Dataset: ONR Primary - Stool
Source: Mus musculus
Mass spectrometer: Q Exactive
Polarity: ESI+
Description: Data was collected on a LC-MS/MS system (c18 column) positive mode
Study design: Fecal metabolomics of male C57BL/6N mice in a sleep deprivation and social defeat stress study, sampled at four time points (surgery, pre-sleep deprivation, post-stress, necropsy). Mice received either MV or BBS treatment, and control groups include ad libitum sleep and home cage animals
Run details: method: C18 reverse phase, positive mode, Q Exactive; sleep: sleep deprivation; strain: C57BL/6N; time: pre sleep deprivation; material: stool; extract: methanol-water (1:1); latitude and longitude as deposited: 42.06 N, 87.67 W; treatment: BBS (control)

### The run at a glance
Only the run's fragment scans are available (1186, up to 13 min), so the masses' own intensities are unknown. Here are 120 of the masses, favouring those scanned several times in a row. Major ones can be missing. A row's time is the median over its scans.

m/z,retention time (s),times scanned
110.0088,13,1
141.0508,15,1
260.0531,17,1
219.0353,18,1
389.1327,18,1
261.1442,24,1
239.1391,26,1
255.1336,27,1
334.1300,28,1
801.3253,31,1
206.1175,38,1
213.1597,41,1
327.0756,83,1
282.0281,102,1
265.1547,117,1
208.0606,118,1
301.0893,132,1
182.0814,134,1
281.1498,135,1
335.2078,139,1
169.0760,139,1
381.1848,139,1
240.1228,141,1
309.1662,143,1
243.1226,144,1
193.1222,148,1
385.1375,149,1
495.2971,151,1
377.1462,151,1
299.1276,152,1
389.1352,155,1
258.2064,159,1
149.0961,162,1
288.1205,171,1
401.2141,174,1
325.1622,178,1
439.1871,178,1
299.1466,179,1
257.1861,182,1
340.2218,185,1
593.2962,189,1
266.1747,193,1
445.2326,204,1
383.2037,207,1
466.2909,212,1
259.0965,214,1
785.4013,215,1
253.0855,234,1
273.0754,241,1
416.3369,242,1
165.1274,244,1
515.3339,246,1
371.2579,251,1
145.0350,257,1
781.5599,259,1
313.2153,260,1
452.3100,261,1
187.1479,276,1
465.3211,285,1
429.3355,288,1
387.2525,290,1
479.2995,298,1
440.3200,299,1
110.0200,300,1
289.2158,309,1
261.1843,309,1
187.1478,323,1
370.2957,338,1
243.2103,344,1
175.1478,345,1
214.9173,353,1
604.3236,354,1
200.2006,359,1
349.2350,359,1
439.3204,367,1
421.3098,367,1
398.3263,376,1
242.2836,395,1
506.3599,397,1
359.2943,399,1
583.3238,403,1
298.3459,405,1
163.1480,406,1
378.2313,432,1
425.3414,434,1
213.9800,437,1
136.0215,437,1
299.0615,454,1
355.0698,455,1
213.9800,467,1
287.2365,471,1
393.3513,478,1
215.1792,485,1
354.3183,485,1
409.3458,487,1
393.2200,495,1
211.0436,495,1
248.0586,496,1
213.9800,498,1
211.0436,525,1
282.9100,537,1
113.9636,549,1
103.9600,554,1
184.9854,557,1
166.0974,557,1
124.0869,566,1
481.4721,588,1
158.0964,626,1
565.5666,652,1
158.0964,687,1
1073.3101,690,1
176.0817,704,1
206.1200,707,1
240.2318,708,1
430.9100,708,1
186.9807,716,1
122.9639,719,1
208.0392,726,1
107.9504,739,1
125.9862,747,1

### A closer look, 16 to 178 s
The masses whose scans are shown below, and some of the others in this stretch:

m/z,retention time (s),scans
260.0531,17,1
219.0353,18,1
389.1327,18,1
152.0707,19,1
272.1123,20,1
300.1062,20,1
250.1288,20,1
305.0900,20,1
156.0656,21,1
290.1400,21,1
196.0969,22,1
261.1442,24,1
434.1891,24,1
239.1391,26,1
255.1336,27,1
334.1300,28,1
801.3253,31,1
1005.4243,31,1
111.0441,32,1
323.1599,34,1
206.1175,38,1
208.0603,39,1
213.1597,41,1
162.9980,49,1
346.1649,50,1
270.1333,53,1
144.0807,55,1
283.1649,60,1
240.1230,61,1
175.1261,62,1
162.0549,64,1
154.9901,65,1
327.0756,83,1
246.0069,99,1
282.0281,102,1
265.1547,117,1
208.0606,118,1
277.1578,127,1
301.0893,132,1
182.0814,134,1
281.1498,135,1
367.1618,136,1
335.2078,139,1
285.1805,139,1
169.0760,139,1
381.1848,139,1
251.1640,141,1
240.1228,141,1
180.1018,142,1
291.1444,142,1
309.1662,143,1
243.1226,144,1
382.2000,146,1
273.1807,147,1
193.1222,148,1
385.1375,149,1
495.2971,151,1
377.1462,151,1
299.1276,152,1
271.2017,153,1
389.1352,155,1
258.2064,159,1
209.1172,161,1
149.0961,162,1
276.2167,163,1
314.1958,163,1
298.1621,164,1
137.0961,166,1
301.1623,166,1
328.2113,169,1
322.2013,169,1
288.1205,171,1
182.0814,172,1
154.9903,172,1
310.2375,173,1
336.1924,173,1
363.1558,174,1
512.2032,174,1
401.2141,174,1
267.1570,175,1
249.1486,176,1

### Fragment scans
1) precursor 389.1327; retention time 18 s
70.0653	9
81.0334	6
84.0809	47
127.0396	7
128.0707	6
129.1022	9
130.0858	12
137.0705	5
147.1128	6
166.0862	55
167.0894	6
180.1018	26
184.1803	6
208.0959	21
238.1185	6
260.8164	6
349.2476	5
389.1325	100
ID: Small ions: 147.1128 C6H15N2O2+, 129.1022 C6H13N2O+, 128.0707 C6H10NO2+, 127.0396 C6H7O3+, 84.0809 C5H10N+, 81.0334 C5H5O+, 70.0653 C4H8N+. No formula scored well. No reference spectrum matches.

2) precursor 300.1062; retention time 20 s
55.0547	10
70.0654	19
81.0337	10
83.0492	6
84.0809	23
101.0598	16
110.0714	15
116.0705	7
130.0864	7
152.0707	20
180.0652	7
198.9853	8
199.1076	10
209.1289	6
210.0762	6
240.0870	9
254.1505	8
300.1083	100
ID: Small ions: 152.0707 C8H10NO2+, 130.0864 C6H12NO2+, 116.0705 C5H10NO2+, 110.0714 C5H8N3+, 101.0598 C5H9O2+, 84.0809 C5H10N+, 83.0492 C5H7O+, 81.0337 C5H5O+, 70.0654 C4H8N+, 55.0547 C4H7+. Formula candidates: C13H18NO7+, score 0.50. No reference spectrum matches.

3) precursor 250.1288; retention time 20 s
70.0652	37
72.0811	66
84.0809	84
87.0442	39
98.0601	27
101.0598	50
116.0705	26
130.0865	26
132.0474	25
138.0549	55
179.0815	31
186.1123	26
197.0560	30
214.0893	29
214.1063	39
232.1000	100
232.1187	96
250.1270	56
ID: C10H20NO6+; most likely C10H19NO6 as [M+H]+. No structure assigned. (p = 0.79).
Assigned peaks:
m/z 250.1270 precursor
m/z 232.1187 C10H18NO5+
m/z 214.1063 C10H16NO4+
m/z 186.1123 C9H16NO3+
m/z 138.0549 C7H8NO2+
m/z 130.0865 C6H12NO2+
m/z 116.0705 C5H10NO2+
m/z 101.0598 C5H9O2+
m/z 98.0601 C5H8NO+
m/z 87.0442 C4H7O2+
m/z 84.0809 C5H10N+
m/z 72.0811 C4H10N+
m/z 70.0652 C4H8N+

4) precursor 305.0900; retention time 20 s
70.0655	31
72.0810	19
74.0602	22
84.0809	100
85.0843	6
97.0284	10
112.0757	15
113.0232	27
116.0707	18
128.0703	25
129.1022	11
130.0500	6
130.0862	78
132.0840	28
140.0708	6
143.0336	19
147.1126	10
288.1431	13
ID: Small ions: 147.1126 C6H15N2O2+, 140.0708 C7H10NO2+, 130.0862 C6H12NO2+, 130.0500 C5H8NO3+, 129.1022 C6H13N2O+, 116.0707 C5H10NO2+, 113.0232 C5H5O3+, 112.0757 C6H10NO+, 97.0284 C5H5O2+, 84.0809 C5H10N+, 74.0602 C3H8NO+, 72.0810 C4H10N+, 70.0655 C4H8N+. No formula scored well. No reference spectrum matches.

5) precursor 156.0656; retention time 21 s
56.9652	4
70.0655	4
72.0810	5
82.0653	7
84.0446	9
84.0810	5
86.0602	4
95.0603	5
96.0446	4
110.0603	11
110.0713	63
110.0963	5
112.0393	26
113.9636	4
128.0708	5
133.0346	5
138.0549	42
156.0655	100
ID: Tentative composition C7H10NO3+. This scan alone may not settle the call. (p = 0.87).
Assigned peaks:
m/z 156.0655 precursor
m/z 138.0549 C7H8NO2+
m/z 128.0708 C6H10NO2+
m/z 112.0393 C5H6NO2+
m/z 110.0603 C6H8NO+
m/z 96.0446 C5H6NO+
m/z 86.0602 C4H8NO+
m/z 84.0810 C5H10N+
m/z 84.0446 C4H6NO+
m/z 82.0653 C5H8N+
m/z 72.0810 C4H10N+
m/z 70.0655 C4H8N+

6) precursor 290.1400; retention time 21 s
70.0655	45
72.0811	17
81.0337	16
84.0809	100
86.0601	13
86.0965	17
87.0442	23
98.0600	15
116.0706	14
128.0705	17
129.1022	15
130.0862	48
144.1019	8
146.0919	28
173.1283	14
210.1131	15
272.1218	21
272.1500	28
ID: Small ions: 144.1019 C7H14NO2+, 130.0862 C6H12NO2+, 128.0705 C6H10NO2+, 116.0706 C5H10NO2+, 98.0600 C5H8NO+, 87.0442 C4H7O2+, 86.0965 C5H12N+, 86.0601 C4H8NO+, 84.0809 C5H10N+, 81.0337 C5H5O+, 72.0811 C4H10N+, 70.0655 C4H8N+. No formula scored well. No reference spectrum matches.

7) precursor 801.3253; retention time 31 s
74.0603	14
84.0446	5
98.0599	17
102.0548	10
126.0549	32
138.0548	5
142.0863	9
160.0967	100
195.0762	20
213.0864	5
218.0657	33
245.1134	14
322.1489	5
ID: Small ions: 160.0967 C7H14NO3+, 142.0863 C7H12NO2+, 138.0548 C7H8NO2+, 126.0549 C6H8NO2+, 102.0548 C4H8NO2+, 98.0599 C5H8NO+, 84.0446 C4H6NO+, 74.0603 C3H8NO+. No formula scored well. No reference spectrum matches.

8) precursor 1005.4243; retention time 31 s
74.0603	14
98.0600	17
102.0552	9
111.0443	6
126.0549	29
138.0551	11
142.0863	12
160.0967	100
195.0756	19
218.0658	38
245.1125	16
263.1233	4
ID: Small ions: 160.0967 C7H14NO3+, 142.0863 C7H12NO2+, 138.0551 C7H8NO2+, 126.0549 C6H8NO2+, 111.0443 C6H7O2+, 102.0552 C4H8NO2+, 98.0600 C5H8NO+, 74.0603 C3H8NO+. No formula scored well. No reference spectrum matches.

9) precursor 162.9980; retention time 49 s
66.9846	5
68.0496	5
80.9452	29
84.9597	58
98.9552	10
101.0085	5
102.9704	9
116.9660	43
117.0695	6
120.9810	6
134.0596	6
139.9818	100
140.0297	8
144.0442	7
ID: Likely inorganic or metal-containing ion. This scan alone may not settle the call. (p = 0.78)

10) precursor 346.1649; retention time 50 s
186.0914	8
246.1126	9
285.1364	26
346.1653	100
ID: Tentatively COc1cccc(OC)c1OCCNCC1COc2ccccc2O1 (C19H23NO5, [M+H]+). This scan alone may not settle the call. (p = 0.53).
Assigned peaks:
m/z 346.1653 precursor
m/z 285.1364 C17H19NO3+•
m/z 246.1126 C14H16NO3+
m/z 186.0914 C12H12NO+
Structure candidates for C19H23NO5 [M+H]+, most likely first:
0.53 COc1cccc(OC)c1OCCNCC1COc2ccccc2O1
0.47 not listed

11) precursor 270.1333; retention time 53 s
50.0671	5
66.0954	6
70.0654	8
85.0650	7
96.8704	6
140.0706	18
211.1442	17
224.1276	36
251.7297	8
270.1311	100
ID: Mass differences fit CH2O2 to 224.1276. Small ions: 140.0706 C7H10NO2+, 85.0650 C5H9O+, 70.0654 C4H8N+. No formula scored well. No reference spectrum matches.

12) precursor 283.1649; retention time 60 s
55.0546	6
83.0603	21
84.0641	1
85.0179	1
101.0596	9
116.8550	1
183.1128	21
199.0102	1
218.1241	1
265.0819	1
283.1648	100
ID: Tentative composition C14H23N2O4+. (p = 0.62).
Assigned peaks:
m/z 283.1648 precursor
m/z 183.1128 C9H15N2O2+
m/z 101.0596 C5H9O2+
m/z 83.0603 C4H7N2+
m/z 55.0546 C4H7+
Structure candidates for C14H23N2O4 [M]+, most likely first:
0.16 Cc1n(CCCCC(=O)O)cc[n+]1CCCCC(=O)O (in silico)
0.84 not listed

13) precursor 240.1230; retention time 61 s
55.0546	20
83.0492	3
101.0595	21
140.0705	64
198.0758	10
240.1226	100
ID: Tentative composition C12H18NO4+. This scan alone may not settle the call. (p = 0.78).
Assigned peaks:
m/z 240.1226 precursor
m/z 198.0758 C9H12NO4+
m/z 140.0705 C7H10NO2+
m/z 101.0595 C5H9O2+
m/z 83.0492 C5H7O+
m/z 55.0546 C4H7+

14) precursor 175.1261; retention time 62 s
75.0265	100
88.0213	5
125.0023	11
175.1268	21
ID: Tentative composition C8H19N2S+. This scan alone may not settle the call. (p = 0.78).
Assigned peaks:
m/z 175.1268 precursor
m/z 88.0213 C3H6NS+
m/z 75.0265 C3H7S+

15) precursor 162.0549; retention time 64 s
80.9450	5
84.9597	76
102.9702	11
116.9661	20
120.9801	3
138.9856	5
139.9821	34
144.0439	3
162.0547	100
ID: Reads as magnesium adduct ion (MgC3H12N3OS+). (p = 0.56)

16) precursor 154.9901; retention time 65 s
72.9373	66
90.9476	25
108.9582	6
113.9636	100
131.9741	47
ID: Likely inorganic or metal-containing ion. (p = 0.80)

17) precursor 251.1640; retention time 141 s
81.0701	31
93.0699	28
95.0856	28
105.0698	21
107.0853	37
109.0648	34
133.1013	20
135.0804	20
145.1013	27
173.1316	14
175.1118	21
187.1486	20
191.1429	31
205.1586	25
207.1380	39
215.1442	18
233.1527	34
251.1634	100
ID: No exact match. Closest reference: artemisinin, CC1CCC2C(C)C(=O)OC3OC4(C)CCC1C32OO4 ([M+H-H2O]+ 265.1434), shifted by -13.9793 (+H2 -O). Ion formula C15H23O3+. The formula is firmer than the structure.
Assigned peaks:
m/z 251.1634 precursor
m/z 233.1527 C15H21O2+
m/z 205.1586 C14H21O+
m/z 191.1429 C13H19O+
m/z 187.1486 C14H19+
m/z 175.1118 C12H15O+
m/z 173.1316 C13H17+
m/z 145.1013 C11H13+
m/z 135.0804 C9H11O+
m/z 133.1013 C10H13+
m/z 109.0648 C7H9O+
m/z 107.0853 C8H11+
m/z 105.0698 C8H9+
m/z 95.0856 C7H11+
m/z 93.0699 C7H9+
m/z 81.0701 C6H9+

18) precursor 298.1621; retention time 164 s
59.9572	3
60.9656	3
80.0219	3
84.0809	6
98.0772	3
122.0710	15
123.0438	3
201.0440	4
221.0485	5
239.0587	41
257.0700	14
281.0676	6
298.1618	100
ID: Tentative composition C13H25NNaO5+. This ion alone may not settle the call.

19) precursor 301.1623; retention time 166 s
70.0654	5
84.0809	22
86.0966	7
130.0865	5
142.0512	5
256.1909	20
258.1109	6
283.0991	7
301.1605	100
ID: Small ions: 130.0865 C6H12NO2+, 86.0966 C5H12N+, 84.0809 C5H10N+, 70.0654 C4H8N+. No formula scored well. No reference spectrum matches.

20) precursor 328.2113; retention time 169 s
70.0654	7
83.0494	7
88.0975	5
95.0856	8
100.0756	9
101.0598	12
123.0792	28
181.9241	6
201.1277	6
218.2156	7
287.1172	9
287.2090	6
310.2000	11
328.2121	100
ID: Tentative composition C17H30NO5+. This scan alone may not settle the call. (p = 0.83).
Assigned peaks:
m/z 328.2121 precursor
m/z 310.2000 C17H28NO4+
m/z 201.1277 C14H17O+
m/z 101.0598 C5H9O2+
m/z 100.0756 C5H10NO+
m/z 95.0856 C7H11+
m/z 83.0494 C5H7O+
m/z 70.0654 C4H8N+

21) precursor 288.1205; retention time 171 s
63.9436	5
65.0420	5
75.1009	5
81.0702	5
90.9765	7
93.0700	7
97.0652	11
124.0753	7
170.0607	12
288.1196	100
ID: C14H19NNaO4+; most likely C14H19NO4 as [M+Na]+. No structure assigned. (p = 0.74).
Assigned peaks:
m/z 288.1196 precursor
m/z 170.0607 C11H8NO+
m/z 124.0753 C7H10NO+
m/z 97.0652 C6H9O+
m/z 93.0700 C7H9+
m/z 81.0702 C6H9+
Structure candidates for C14H19NO4 [M+Na]+, most likely first:
0.22 CC(C)CC(C(=O)O)N1C(=O)C2CC=CCC2C1=O
0.06 CCOC(=O)C=C(C)NC(C(=O)O)C1=CCC=CC1
0.72 not listed

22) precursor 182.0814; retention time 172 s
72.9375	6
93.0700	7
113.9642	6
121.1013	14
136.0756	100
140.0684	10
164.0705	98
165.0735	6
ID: C9H12NO3+; most likely C9H11NO3 as [M+H]+. No structure assigned. (p = 0.86).
Assigned peaks:
m/z 164.0705 C9H10NO2+
m/z 136.0756 C8H10NO+
m/z 93.0700 C7H9+
Structure candidates for C9H11NO3 [M+H]+, most likely first:
0.13 Tyrosine, NC(Cc1ccc(O)cc1)C(=O)O
0.87 not listed

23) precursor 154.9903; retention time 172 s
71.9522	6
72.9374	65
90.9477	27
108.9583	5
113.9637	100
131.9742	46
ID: Likely inorganic or metal-containing ion. (p = 0.80)

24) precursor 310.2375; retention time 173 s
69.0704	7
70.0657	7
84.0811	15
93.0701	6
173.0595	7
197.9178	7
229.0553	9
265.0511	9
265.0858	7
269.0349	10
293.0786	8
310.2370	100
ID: Tentative composition C18H32NO3+.

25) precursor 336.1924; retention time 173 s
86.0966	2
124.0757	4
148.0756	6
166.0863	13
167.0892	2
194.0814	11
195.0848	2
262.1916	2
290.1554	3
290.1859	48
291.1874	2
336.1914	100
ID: Small ions: 124.0757 C7H10NO+. Formula candidates: C17H26N3O4+, score 0.50. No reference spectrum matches.

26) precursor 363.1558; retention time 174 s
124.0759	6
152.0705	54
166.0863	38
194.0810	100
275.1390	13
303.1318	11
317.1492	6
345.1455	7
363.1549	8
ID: Tentative composition C18H23N2O6+. (p = 0.50).
Assigned peaks:
m/z 363.1549 precursor
m/z 345.1455 C18H21N2O5+
m/z 317.1492 C17H21N2O4+
m/z 275.1390 C15H19N2O3+
m/z 194.0810 C10H12NO3+
m/z 166.0863 C9H12NO2+
m/z 152.0705 C8H10NO2+
m/z 124.0759 C7H10NO+

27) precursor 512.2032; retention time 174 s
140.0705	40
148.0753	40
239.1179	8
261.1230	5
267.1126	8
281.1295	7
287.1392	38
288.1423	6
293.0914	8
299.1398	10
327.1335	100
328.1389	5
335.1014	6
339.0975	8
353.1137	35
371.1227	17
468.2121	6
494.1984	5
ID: Tentative composition C26H30N3O8+. (p = 0.75).
Assigned peaks:
m/z 468.2121 C25H30N3O6+
m/z 371.1227 C19H19N2O6+
m/z 353.1137 C19H17N2O5+
m/z 339.0975 C18H15N2O5+
m/z 335.1014 C19H15N2O4+
m/z 327.1335 C18H19N2O4+
m/z 299.1398 C17H19N2O3+
m/z 293.0914 C17H13N2O3+
m/z 287.1392 C16H19N2O3+
m/z 281.1295 C17H17N2O2+
m/z 267.1126 C16H15N2O2+
m/z 261.1230 C14H17N2O3+
m/z 239.1179 C15H15N2O+
m/z 148.0753 C9H10NO+
m/z 140.0705 C7H10NO2+

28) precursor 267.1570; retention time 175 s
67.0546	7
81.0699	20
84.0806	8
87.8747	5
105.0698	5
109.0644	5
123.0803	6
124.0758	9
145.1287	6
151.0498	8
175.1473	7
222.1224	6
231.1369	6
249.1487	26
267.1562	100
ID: Mass differences fit 2 H2O to 231.1369. Small ions: 123.0803 C8H11O+, 105.0698 C8H9+, 84.0806 C5H10N+, 81.0699 C6H9+, 67.0546 C5H7+. No formula scored well. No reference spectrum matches.

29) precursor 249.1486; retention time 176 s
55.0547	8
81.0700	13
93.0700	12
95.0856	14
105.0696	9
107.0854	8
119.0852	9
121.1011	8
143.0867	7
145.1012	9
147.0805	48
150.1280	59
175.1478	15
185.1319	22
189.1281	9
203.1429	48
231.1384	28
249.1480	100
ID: The ion is C15H21O3+. (p = 1.00).
Assigned peaks:
m/z 249.1480 precursor
m/z 231.1384 C15H19O2+
m/z 203.1429 C14H19O+
m/z 189.1281 C13H17O+
m/z 185.1319 C14H17+
m/z 175.1478 C13H19+
m/z 147.0805 C10H11O+
m/z 145.1012 C11H13+
m/z 121.1011 C9H13+
m/z 119.0852 C9H11+
m/z 107.0854 C8H11+
m/z 105.0696 C8H9+
m/z 95.0856 C7H11+
m/z 93.0700 C7H9+
m/z 81.0700 C6H9+
m/z 55.0547 C4H7+

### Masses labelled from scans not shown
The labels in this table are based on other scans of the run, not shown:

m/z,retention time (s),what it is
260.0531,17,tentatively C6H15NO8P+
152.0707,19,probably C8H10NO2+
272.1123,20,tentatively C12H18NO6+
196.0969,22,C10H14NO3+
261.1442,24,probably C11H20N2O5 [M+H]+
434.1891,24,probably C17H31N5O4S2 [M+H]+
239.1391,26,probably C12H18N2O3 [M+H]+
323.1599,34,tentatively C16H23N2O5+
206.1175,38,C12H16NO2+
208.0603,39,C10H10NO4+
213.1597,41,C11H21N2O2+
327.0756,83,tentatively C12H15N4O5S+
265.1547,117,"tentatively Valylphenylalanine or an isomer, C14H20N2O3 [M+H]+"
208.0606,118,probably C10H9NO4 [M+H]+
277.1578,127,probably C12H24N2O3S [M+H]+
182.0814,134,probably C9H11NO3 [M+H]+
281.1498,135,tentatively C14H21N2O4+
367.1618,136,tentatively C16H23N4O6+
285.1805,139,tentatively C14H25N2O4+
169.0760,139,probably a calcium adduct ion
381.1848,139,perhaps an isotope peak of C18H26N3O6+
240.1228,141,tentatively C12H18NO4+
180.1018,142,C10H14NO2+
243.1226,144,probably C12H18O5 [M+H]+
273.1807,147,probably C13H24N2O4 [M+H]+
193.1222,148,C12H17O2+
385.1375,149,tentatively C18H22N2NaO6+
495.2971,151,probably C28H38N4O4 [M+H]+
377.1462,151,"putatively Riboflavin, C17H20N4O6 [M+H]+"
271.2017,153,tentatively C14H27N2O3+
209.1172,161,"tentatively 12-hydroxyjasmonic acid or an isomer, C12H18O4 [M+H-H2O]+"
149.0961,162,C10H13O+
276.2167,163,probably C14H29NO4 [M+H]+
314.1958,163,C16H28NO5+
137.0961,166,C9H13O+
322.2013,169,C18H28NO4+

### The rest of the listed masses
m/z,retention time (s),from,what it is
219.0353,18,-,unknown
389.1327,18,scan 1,unknown
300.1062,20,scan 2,unknown
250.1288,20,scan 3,probably C10H19NO6 [M+H]+
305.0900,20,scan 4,unknown
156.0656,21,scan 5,tentatively C7H10NO3+
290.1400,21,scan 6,unknown
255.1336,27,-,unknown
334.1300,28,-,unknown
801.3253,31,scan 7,unknown
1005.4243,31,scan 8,unknown
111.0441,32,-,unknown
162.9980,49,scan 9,probably an inorganic or metal-containing ion
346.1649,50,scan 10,"tentatively COc1cccc(OC)c1OCCNCC1COc2ccccc2O1, C19H23NO5 [M+H]+"
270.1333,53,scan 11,unknown
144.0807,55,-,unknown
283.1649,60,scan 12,tentatively C14H23N2O4+
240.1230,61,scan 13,tentatively C12H18NO4+
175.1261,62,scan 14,tentatively C8H19N2S+
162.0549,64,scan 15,probably a magnesium adduct ion
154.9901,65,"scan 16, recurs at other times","probably an inorganic or metal-containing ion (perhaps background, or a peak's tail)"
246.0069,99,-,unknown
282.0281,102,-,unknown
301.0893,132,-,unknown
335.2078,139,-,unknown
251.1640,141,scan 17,C15H23O3+
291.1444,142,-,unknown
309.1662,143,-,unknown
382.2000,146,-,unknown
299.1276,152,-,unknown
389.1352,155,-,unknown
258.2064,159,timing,probably [M+H-H2O]+ of the molecule that gives 276.2167 (C14H29NO4)
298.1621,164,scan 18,tentatively C13H25NNaO5+
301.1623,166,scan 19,unknown
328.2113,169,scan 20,tentatively C17H30NO5+
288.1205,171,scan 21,probably C14H19NO4 [M+Na]+
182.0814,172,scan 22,probably C9H11NO3 [M+H]+
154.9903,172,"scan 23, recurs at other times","probably an inorganic or metal-containing ion (perhaps background, or a peak's tail)"
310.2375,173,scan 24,tentatively C18H32NO3+
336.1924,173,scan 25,unknown
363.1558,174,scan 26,tentatively C18H23N2O6+
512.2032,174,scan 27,tentatively C26H30N3O8+
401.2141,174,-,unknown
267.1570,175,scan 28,unknown
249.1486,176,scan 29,C15H21O3+

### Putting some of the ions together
- At 163 s, 2 masses probably come from one molecule, C14H29NO4: 276.2167 [M+H]+ and 258.2064 [M+H-H2O]+.